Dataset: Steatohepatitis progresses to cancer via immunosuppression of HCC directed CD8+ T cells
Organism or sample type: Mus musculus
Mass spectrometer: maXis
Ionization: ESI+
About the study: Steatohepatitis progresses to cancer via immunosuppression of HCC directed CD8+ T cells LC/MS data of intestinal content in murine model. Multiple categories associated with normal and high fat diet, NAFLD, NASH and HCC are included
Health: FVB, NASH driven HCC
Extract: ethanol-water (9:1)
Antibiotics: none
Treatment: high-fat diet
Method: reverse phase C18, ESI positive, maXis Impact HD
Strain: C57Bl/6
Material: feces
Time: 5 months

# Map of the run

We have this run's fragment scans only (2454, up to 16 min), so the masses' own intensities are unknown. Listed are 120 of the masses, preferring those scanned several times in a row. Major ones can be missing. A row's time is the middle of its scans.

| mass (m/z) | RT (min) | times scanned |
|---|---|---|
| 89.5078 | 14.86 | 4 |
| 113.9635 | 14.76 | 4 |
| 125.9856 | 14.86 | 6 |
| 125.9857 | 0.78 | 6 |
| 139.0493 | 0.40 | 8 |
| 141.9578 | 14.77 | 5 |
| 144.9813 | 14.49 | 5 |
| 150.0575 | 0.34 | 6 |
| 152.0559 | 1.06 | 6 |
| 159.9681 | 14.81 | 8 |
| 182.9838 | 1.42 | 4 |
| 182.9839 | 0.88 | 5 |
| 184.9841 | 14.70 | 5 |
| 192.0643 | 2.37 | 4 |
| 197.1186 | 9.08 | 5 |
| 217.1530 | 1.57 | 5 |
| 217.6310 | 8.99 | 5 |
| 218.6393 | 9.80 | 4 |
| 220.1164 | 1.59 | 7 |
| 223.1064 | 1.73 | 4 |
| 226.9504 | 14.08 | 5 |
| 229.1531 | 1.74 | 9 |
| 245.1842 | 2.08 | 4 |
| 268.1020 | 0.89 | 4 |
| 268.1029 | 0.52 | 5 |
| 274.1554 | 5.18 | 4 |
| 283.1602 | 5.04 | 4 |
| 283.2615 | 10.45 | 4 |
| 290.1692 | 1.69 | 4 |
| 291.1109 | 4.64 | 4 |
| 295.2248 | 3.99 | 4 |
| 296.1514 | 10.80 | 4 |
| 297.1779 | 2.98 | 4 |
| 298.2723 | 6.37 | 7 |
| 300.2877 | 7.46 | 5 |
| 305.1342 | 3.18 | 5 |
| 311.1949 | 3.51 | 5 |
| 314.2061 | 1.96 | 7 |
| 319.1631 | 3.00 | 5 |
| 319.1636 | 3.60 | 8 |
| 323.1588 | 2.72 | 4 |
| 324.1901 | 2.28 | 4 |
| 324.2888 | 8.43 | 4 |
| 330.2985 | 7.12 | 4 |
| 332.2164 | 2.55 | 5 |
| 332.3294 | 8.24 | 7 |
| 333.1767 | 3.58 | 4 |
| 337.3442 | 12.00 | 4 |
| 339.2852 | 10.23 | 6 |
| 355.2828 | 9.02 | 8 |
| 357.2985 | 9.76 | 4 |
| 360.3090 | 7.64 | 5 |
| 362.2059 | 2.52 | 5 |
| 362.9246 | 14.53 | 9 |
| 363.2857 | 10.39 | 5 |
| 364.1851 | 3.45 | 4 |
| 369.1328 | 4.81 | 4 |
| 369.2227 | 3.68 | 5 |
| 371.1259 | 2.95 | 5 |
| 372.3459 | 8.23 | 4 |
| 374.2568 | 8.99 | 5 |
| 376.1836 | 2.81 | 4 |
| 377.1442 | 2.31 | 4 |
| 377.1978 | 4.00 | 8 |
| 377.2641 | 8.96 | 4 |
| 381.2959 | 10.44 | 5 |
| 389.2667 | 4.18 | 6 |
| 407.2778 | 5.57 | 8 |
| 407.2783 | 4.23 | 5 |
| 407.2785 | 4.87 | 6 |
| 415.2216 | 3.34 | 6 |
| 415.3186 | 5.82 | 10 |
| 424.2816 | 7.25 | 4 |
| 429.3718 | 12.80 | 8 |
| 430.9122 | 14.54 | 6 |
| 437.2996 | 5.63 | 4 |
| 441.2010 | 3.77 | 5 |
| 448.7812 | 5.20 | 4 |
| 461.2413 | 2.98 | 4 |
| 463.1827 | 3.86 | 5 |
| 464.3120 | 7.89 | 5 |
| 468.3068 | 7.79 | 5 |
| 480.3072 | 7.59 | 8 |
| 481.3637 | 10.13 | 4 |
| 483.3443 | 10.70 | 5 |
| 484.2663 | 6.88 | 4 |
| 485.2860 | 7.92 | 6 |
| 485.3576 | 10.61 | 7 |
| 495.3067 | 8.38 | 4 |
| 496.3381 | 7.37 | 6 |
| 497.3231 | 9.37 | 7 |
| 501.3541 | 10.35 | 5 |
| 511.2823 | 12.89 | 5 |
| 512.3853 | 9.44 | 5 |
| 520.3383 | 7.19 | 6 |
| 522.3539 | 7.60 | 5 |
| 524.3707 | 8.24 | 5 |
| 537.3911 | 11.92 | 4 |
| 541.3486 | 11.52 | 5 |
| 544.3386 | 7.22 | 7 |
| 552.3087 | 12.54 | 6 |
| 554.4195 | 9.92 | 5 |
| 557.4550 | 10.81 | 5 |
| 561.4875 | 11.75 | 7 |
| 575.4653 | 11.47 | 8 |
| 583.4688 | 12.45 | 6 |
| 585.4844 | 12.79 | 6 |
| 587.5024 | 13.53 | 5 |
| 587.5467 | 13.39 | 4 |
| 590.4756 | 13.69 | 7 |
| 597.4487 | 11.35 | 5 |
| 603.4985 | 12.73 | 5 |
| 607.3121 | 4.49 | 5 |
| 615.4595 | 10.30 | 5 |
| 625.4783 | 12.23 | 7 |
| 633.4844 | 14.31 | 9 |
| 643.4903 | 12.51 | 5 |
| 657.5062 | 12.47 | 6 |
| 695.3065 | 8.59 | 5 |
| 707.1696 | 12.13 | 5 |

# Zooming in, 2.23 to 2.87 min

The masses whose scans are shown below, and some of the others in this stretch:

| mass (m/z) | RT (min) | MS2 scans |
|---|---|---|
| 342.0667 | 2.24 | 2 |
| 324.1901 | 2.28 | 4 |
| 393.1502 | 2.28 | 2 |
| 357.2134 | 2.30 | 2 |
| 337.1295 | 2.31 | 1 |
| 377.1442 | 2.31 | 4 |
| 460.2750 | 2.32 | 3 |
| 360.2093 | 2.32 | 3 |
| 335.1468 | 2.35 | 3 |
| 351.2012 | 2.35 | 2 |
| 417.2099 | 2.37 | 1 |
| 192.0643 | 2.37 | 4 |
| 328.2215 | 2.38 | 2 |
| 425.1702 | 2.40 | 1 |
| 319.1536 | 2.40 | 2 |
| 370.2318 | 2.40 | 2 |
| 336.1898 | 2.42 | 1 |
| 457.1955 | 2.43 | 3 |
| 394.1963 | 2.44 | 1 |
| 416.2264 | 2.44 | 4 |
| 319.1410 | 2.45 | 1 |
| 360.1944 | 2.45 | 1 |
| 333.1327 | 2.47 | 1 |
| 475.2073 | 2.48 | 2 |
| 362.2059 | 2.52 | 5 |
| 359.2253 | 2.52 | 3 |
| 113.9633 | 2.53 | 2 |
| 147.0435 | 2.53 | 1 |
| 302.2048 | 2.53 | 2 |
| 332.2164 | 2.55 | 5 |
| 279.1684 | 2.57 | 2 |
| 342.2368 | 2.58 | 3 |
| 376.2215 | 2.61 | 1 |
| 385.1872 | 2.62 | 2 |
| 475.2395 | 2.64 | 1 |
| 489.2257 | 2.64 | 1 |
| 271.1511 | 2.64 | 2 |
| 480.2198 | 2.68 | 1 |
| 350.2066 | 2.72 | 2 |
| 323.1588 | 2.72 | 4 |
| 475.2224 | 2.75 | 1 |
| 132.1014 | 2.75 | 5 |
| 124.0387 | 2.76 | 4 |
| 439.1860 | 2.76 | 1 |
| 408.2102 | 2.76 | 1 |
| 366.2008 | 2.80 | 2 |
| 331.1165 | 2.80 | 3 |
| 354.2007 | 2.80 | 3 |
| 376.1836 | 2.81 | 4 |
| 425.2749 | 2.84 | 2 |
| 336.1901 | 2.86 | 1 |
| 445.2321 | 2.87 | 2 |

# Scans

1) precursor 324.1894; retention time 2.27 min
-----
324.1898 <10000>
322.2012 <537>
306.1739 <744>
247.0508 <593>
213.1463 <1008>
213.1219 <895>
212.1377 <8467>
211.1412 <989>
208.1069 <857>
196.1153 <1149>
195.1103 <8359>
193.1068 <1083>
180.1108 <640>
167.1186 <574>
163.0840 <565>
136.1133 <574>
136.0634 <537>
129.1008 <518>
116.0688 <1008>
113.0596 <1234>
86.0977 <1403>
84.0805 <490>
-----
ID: Ion formula probably C14H27N3NaO4+. Another ion of the same compound would help confirm this.
Peak assignments:
324.1898: C14H27N3NaO4+ (precursor)
306.1739: C14H25N3NaO3+ loss of H2O
167.1186: C9H15N2O+ loss of C5H12NNaO3
129.1008: C6H13N2O+ loss of C8H14NNaO3
116.0688: C5H10NO2+
113.0596: C6H9O2+
86.0977: C5H12N+
84.0805: C5H10N+

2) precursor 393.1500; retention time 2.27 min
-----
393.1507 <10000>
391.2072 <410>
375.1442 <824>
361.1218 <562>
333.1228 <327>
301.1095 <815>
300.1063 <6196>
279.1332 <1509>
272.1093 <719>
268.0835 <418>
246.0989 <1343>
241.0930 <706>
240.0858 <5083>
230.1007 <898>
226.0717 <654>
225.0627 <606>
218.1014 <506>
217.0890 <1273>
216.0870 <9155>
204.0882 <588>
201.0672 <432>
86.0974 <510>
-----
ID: Tentatively COC(=O)NC(C(=O)OC)C(O)Cc1c(C)nc2n(C)c3nc[nH]c3c(=O)n12 (C16H20N6O6, [M+H]+). Class: Carboxylic acids and derivatives.
Peak assignments:
393.1507: C16H21N6O6+ (precursor)
361.1218: C15H17N6O5+ loss of CH4O
300.1063: C14H14N5O3+ loss of C2H7NO3
272.1093: C12H18NO6+ loss of C4H3N5
268.0835: C13H10N5O2+
246.0989: C11H12N5O2+ loss of C5H9NO4
241.0930: C9H13N4O4+ loss of C7H8N2O2
86.0974: C5H12N+
Candidates for C16H20N6O6 [M+H]+, with the chance of each:
0.64 COC(=O)NC(C(=O)OC)C(O)Cc1c(C)nc2n(C)c3nc[nH]c3c(=O)n12
0.03 COC(=O)NC(CC(O)c1c(C)nc2n(C)c3nc[nH]c3c(=O)n12)C(=O)OC (in silico)
0.33 something else

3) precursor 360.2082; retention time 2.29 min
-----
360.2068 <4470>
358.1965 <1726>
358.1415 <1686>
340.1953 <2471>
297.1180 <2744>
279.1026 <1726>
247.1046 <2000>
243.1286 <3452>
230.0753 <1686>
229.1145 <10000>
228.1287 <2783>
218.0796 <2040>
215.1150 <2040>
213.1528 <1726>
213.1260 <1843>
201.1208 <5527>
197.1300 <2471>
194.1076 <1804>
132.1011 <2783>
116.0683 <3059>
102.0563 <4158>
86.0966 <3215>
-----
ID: Ion formula probably C16H30N3O6+. This scan alone may not settle the call.

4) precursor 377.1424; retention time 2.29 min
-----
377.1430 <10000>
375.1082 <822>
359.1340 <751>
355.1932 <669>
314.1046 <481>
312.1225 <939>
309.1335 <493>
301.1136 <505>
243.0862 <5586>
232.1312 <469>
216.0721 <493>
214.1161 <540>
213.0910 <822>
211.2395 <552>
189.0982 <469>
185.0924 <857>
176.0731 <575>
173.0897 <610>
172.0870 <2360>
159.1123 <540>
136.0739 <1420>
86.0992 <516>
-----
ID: Tentatively Riboflavin, Cc1cc2nc3c(=O)[nH]c(=O)nc-3n(CC(O)C(O)C(O)CO)c2cc1C (C17H20N4O6, [M+H]+). Class: Pteridines and derivatives.
Peak assignments:
377.1430: C17H21N4O6+ (precursor)
359.1340: C17H19N4O5+ loss of H2O
232.1312: C14H18NO2+ loss of C3H3N3O4
214.1161: C9H16N3O3+ loss of C8H5NO3
213.0910: C14H13O2+ loss of C3H8N4O4
189.0982: C6H13N4O3+ loss of C11H8O3
185.0924: C8H13N2O3+ loss of C9H8N2O3
172.0870: C10H10N3+
159.1123: C7H15N2O2+
Candidates for C17H20N4O6 [M+H]+, with the chance of each:
0.58 Riboflavin, Cc1cc2nc3c(=O)[nH]c(=O)nc-3n(CC(O)C(O)C(O)CO)c2cc1C
0.06 Cc1ccc2c(nc3c(=O)[nH]c(=O)nc-3n2CC(O)C(O)C(O)CO)c1C
0.04 Cc1cc2nc3[nH]c(=O)n(CC(O)C(O)C(O)CO)c(=O)c3nc2cc1C
0.32 something else

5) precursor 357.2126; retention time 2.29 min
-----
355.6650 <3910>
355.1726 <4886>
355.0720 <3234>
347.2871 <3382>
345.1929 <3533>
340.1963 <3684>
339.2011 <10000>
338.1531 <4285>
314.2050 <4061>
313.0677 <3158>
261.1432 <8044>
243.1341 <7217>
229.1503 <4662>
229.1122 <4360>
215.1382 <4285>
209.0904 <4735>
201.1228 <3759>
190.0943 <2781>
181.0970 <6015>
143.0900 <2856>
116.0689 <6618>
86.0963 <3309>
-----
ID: Ion formula probably C16H29N4O5+. This scan alone may not settle the call.
Peak assignments:
339.2011: C16H27N4O4+ loss of H2O
314.2050: C15H28N3O4+ loss of HNCO
261.1432: C11H21N2O5+ loss of C5H8N2
243.1341: C11H19N2O4+ loss of C5H10N2O
215.1382: C10H19N2O3+ loss of C6H10N2O2
209.0904: C10H13N2O3+ loss of C6H16N2O2
201.1228: C9H17N2O3+ loss of C7H12N2O2
181.0970: C9H13N2O2+ loss of C7H16N2O3
116.0689: C5H10NO2+
86.0963: C5H12N+
Candidates for C16H28N4O5 [M+H]+, with the chance of each:
0.05 Leu-Gln-Pro, CC(C)CC(N)C(=O)NC(CCC(N)=O)C(=O)N1CCCC1C(=O)O
0.04 Gln-Leu-Pro, CC(C)CC(NC(=O)C(N)CCC(N)=O)C(=O)N1CCCC1C(=O)O
0.03 Gln-Ile-Pro, CCC(C)C(NC(=O)C(N)CCC(N)=O)C(=O)N1CCCC1C(=O)O
0.88 something else

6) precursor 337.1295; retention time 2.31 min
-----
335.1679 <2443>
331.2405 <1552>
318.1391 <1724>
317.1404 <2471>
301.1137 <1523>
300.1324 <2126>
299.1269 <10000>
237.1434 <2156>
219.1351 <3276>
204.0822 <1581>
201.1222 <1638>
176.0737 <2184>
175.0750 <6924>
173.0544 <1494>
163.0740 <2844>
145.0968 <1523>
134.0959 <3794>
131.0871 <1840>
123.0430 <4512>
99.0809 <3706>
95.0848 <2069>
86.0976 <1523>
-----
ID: Mass differences fit C6H10O5 to 175.0750. Fragments with one fitting formula: 86.0976 C5H12N+. Formula: undetermined. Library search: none.

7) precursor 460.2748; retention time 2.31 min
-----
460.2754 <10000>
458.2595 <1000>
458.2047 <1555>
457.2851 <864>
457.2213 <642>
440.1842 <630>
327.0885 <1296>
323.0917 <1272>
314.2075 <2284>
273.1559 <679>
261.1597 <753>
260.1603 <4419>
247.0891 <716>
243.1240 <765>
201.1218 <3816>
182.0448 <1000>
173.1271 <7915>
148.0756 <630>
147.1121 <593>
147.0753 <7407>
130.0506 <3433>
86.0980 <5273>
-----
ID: C20H38N5O7+; most likely C20H37N5O7 as [M+H]+. No structure assigned.
Peak assignments:
460.2754: C20H38N5O7+ (precursor)
314.2075: C15H28N3O4+ loss of C5H10N2O3
273.1559: C11H21N4O4+ loss of C9H17NO3
260.1603: C11H22N3O4+
247.0891: C9H15N2O6+
201.1218: C9H17N2O3+
173.1271: C8H17N2O2+
148.0756: C9H10NO+
147.1121: C6H15N2O2+
147.0753: C5H11N2O3+
130.0506: C5H8NO3+

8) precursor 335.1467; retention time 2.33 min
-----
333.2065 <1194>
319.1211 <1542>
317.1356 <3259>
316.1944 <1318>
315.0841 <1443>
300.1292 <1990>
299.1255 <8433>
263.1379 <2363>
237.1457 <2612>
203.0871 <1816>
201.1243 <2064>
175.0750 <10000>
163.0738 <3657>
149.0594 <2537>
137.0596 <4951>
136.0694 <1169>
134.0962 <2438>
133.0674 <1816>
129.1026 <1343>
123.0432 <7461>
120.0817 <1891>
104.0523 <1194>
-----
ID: Mass differences fit H2O to 317.1356, 2 H2O to 299.1255. Fragments with one fitting formula: 134.0962 C9H12N+. Formula: undetermined. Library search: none.

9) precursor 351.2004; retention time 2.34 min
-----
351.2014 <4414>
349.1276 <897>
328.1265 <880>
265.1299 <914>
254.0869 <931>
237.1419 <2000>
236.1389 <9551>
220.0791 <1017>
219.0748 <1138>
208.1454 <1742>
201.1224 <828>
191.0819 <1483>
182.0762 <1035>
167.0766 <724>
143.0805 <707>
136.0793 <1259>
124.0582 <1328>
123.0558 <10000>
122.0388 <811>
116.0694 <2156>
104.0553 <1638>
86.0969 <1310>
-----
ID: C17H27N4O4+; most likely C17H26N4O4 as [M+H]+. No structure assigned. This scan alone may not settle the call.
Peak assignments:
351.2014: C17H27N4O4+ (precursor)
236.1389: C12H18N3O2+ loss of C5H9NO2
219.0748: C11H11N2O3+ loss of C6H16N2O
201.1224: C9H17N2O3+ loss of C8H10N2O
191.0819: C10H11N2O2+ loss of C7H16N2O2
143.0805: C6H11N2O2+
123.0558: C6H7N2O+
116.0694: C5H10NO2+
86.0969: C5H12N+

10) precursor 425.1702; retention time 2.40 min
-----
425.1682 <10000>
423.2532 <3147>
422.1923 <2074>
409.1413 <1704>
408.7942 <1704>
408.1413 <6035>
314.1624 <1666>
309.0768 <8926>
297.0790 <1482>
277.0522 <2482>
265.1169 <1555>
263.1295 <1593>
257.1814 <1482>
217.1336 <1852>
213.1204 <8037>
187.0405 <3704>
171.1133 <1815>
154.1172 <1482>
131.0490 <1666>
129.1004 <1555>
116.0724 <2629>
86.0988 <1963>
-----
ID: Mass differences fit NH3 to 408.1413. Candidate ion formulas, none certain: C23H25N2O6+, score 0.28. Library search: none.

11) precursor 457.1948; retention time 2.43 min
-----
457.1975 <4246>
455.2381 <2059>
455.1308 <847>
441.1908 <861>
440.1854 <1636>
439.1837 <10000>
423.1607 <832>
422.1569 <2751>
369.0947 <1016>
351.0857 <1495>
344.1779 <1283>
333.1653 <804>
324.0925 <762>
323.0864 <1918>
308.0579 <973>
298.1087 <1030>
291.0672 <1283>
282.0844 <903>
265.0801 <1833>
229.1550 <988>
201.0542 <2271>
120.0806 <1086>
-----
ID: Mass differences fit H2O to 439.1837, H2O + NH3 to 422.1569. Fragments with one fitting formula: 120.0806 C8H10N+. Candidate ion formulas, none certain: C22H30N2NaO7+, score 0.22. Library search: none.

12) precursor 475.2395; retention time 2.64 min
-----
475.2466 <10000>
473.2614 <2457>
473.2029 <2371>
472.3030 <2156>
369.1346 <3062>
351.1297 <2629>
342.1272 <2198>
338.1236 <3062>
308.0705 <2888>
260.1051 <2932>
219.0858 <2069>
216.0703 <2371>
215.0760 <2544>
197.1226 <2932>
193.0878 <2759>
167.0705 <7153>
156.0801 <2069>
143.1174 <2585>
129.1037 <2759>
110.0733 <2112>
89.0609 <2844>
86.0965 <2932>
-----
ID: Fragments with one fitting formula: 89.0609 C4H9O2+, 86.0965 C5H12N+. Formula: undetermined. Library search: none.

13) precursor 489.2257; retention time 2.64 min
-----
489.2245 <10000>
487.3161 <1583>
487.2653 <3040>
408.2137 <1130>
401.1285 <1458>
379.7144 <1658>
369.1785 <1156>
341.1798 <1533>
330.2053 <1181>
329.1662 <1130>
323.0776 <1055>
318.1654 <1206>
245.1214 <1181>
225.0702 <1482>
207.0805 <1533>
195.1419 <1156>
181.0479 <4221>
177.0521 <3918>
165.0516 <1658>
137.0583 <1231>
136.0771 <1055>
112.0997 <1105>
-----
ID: Formula: undetermined. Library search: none.

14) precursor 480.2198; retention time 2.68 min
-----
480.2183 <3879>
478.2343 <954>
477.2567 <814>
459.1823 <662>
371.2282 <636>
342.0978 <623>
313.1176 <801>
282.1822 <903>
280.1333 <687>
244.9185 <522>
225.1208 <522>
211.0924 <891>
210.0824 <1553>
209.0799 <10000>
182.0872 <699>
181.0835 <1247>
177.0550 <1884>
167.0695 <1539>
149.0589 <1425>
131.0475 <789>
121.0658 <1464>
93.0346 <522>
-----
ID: C24H34NO9+; most likely C24H30O9 as [M+NH4]+. No structure assigned. This scan alone may not settle the call.
Peak assignments:
480.2183: C24H34NO9+ (precursor)
282.1822: C19H24NO+ loss of C5H10O8
209.0799: C11H13O4+
181.0835: C10H13O3+
177.0550: C10H9O3+
167.0695: C9H11O3+
149.0589: C9H9O2+
131.0475: C9H7O+
121.0658: C8H9O+
93.0346: C6H5O+

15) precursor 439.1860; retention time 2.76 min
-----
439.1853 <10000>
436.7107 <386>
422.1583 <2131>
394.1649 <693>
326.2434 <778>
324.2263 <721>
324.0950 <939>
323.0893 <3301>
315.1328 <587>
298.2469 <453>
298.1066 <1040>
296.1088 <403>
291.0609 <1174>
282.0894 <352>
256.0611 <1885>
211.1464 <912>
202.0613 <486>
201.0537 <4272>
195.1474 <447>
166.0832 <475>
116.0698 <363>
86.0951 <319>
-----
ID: The ion is C24H27N2O6+.
Peak assignments:
439.1853: C24H27N2O6+ (precursor)
422.1583: C24H24NO6+ loss of NH3
394.1649: C23H24NO5+ loss of CH3NO
323.0893: C19H15O5+ loss of C5H12N2O
315.1328: C17H19N2O4+ loss of C7H8O2
298.1066: C17H16NO4+ loss of C7H11NO2
256.0611: C14H10NO4+ loss of C10H17NO2
211.1464: C16H19+
201.0537: C12H9O3+
195.1474: C11H19N2O+
116.0698: C5H10NO2+
86.0951: C5H12N+

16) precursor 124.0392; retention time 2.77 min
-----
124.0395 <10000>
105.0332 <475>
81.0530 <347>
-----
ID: Ion formula probably C6H6NO2+. This scan alone may not settle the call.

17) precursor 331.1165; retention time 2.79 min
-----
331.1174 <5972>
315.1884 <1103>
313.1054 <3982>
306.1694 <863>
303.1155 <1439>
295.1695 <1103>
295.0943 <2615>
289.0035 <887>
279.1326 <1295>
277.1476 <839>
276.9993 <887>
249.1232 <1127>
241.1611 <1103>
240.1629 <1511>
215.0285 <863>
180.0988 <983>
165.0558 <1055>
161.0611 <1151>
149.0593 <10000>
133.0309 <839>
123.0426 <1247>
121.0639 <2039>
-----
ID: C18H19O6+; most likely C18H18O6 as [M+H]+. No structure assigned.
Peak assignments:
331.1174: C18H19O6+ (precursor)
313.1054: C18H17O5+ loss of H2O
295.0943: C18H15O4+ loss of 2 H2O
149.0593: C9H9O2+ loss of C9H10O4
123.0426: C7H7O2+
121.0639: C8H9O+

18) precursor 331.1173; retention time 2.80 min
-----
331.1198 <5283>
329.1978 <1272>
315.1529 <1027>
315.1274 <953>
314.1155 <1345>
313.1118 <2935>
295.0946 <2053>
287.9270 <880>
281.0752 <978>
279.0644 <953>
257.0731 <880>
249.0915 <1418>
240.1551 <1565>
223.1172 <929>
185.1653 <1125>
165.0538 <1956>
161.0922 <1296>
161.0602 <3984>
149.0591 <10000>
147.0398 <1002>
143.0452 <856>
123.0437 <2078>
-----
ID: Ion formula probably C18H19O6+.
Peak assignments:
331.1198: C18H19O6+ (precursor)
295.0946: C18H15O4+ loss of 2 H2O
279.0644: C17H11O4+
249.0915: C17H13O2+
165.0538: C9H9O3+ loss of C9H10O3
161.0602: C10H9O2+ loss of C8H10O4
149.0591: C9H9O2+ loss of C9H10O4
123.0437: C7H7O2+

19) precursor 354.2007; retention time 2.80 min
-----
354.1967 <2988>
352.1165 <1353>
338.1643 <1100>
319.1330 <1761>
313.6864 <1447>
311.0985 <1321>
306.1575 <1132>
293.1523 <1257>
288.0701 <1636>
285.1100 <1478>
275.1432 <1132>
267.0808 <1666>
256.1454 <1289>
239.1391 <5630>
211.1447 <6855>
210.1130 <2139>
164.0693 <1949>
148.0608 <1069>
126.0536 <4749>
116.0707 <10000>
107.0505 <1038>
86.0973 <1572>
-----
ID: Ion formula probably C17H28N3O5+. This scan alone may not settle the call.
Peak assignments:
354.1967: C17H28N3O5+ (precursor)
256.1454: C15H18N3O+
239.1391: C12H19N2O3+ loss of C5H9NO2
210.1130: C11H16NO3+ loss of C6H12N2O2
164.0693: C9H10NO2+ loss of C8H18N2O3
148.0608: C5H10NO4+
126.0536: C6H8NO2+
116.0707: C5H10NO2+
86.0973: C5H12N+

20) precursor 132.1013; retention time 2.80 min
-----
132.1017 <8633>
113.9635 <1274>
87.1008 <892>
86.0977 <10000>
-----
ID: Tentatively Leucine, CC(C)CC(N)C(=O)O or a related isomer (C6H13NO2, [M+H]+). Class: Carboxylic acids and derivatives.
Peak assignments:
132.1017: C6H14NO2+ (precursor)
86.0977: C5H12N+ loss of CH2O2

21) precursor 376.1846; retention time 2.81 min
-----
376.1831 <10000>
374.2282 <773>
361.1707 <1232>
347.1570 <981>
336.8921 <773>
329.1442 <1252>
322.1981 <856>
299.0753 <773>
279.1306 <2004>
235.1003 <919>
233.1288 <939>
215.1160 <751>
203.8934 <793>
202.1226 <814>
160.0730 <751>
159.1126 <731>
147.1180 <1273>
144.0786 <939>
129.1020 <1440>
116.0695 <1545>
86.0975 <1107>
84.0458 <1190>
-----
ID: C19H26N3O5+; most likely C19H25N3O5 as [M+H]+. No structure assigned. This scan alone may not settle the call.
Peak assignments:
376.1831: C19H26N3O5+ (precursor)
347.1570: C18H23N2O5+ loss of CH3N
279.1306: C14H19N2O4+ loss of C5H7NO
215.1160: C13H15N2O+ loss of C6H11NO4
202.1226: C13H16NO+ loss of C6H10N2O4
159.1126: C7H15N2O2+
144.0786: C10H10N+
129.1020: C6H13N2O+
116.0695: C5H10NO2+
86.0975: C5H12N+
84.0458: C4H6NO+

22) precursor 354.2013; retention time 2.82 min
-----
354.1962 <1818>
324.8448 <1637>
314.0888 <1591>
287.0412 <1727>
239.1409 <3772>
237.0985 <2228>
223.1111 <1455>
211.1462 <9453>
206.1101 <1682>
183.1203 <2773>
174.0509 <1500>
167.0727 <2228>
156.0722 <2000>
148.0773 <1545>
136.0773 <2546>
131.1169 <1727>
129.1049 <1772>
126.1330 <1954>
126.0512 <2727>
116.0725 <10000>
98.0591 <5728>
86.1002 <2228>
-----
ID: Ion formula probably C17H28N3O5+. This scan alone may not settle the call.

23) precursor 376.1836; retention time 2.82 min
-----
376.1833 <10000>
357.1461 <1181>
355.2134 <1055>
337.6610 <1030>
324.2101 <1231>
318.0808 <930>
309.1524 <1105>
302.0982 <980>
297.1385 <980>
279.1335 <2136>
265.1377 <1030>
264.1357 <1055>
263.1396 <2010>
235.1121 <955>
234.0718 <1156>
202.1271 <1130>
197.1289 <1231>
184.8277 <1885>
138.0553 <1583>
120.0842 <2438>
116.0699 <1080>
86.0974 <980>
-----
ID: Ion formula probably C19H26N3O5+. This scan alone may not settle the call.

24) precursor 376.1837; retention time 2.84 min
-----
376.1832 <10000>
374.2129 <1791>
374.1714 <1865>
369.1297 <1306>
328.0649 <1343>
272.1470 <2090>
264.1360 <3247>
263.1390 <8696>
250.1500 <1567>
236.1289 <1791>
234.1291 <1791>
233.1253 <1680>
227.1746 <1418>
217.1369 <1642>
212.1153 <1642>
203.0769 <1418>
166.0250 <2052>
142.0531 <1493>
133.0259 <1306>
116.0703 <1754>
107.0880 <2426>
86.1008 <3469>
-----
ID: C19H26N3O5+; most likely C19H25N3O5 as [M+H]+. No structure assigned. This scan alone may not settle the call.
Peak assignments:
376.1832: C19H26N3O5+ (precursor)
272.1470: C13H22NO5+ loss of C6H4N2
264.1360: C18H18NO+
263.1390: C14H19N2O3+ loss of C5H7NO2
236.1289: C13H18NO3+ loss of C6H8N2O2
234.1291: C17H16N+
233.1253: C13H17N2O2+ loss of C6H9NO3
212.1153: C13H14N3+ loss of C6H12O5
116.0703: C5H10NO2+

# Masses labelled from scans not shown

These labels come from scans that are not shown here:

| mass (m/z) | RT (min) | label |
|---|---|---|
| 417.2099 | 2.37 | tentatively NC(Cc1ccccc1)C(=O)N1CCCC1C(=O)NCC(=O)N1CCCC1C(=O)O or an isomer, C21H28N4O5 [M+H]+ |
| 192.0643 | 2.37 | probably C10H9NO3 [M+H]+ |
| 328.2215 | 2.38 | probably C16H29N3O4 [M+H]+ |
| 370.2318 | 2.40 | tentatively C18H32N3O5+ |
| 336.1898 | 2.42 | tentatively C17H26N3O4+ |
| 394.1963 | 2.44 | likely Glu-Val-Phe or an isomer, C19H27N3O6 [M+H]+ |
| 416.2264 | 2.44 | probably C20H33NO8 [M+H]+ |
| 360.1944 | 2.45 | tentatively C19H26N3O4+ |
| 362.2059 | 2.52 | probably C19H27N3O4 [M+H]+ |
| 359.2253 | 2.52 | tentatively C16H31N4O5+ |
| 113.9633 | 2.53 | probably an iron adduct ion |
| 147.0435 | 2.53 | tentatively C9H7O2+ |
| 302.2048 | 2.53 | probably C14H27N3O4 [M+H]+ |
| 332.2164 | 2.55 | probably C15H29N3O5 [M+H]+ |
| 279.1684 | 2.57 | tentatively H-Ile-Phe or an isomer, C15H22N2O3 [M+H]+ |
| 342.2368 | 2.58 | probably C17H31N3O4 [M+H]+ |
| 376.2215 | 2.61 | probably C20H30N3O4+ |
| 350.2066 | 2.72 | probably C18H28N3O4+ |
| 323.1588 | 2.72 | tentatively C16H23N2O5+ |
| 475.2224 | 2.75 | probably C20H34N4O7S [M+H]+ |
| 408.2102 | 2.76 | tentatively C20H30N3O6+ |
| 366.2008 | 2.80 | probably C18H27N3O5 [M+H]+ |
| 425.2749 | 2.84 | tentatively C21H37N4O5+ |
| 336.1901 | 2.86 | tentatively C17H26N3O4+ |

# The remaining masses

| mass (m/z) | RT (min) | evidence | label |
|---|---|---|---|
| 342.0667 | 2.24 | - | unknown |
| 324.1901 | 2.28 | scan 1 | tentatively C14H27N3NaO4+ |
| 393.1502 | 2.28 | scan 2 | tentatively COC(=O)NC(C(=O)OC)C(O)Cc1c(C)nc2n(C)c3nc[nH]c3c(=O)n12, C16H20N6O6 [M+H]+ |
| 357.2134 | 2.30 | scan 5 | tentatively C16H29N4O5+ |
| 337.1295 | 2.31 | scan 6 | unknown |
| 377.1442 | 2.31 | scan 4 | tentatively Riboflavin, C17H20N4O6 [M+H]+ |
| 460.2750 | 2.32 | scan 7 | probably C20H37N5O7 [M+H]+ |
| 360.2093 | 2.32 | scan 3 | tentatively C16H30N3O6+ |
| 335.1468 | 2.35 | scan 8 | unknown |
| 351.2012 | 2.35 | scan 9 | probably C17H26N4O4 [M+H]+ |
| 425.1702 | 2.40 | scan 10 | unknown |
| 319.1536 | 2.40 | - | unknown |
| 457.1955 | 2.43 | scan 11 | unknown |
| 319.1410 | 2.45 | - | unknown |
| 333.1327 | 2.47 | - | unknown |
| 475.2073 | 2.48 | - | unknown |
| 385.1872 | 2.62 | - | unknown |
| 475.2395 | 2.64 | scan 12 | unknown |
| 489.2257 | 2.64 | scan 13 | unknown |
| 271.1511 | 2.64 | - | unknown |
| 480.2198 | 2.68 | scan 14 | probably C24H30O9 [M+NH4]+ |
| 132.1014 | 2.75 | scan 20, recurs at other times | tentatively Leucine or an isomer, C6H13NO2 [M+H]+ (perhaps background, or a peak's tail) |
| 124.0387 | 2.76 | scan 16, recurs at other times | tentatively C6H6NO2+ (perhaps background, or a peak's tail) |
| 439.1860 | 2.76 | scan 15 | C24H27N2O6+ |
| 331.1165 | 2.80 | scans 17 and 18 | probably C18H18O6 [M+H]+ |
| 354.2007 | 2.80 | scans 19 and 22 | tentatively C17H28N3O5+ |
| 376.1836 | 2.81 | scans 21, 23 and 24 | probably C19H25N3O5 [M+H]+ |
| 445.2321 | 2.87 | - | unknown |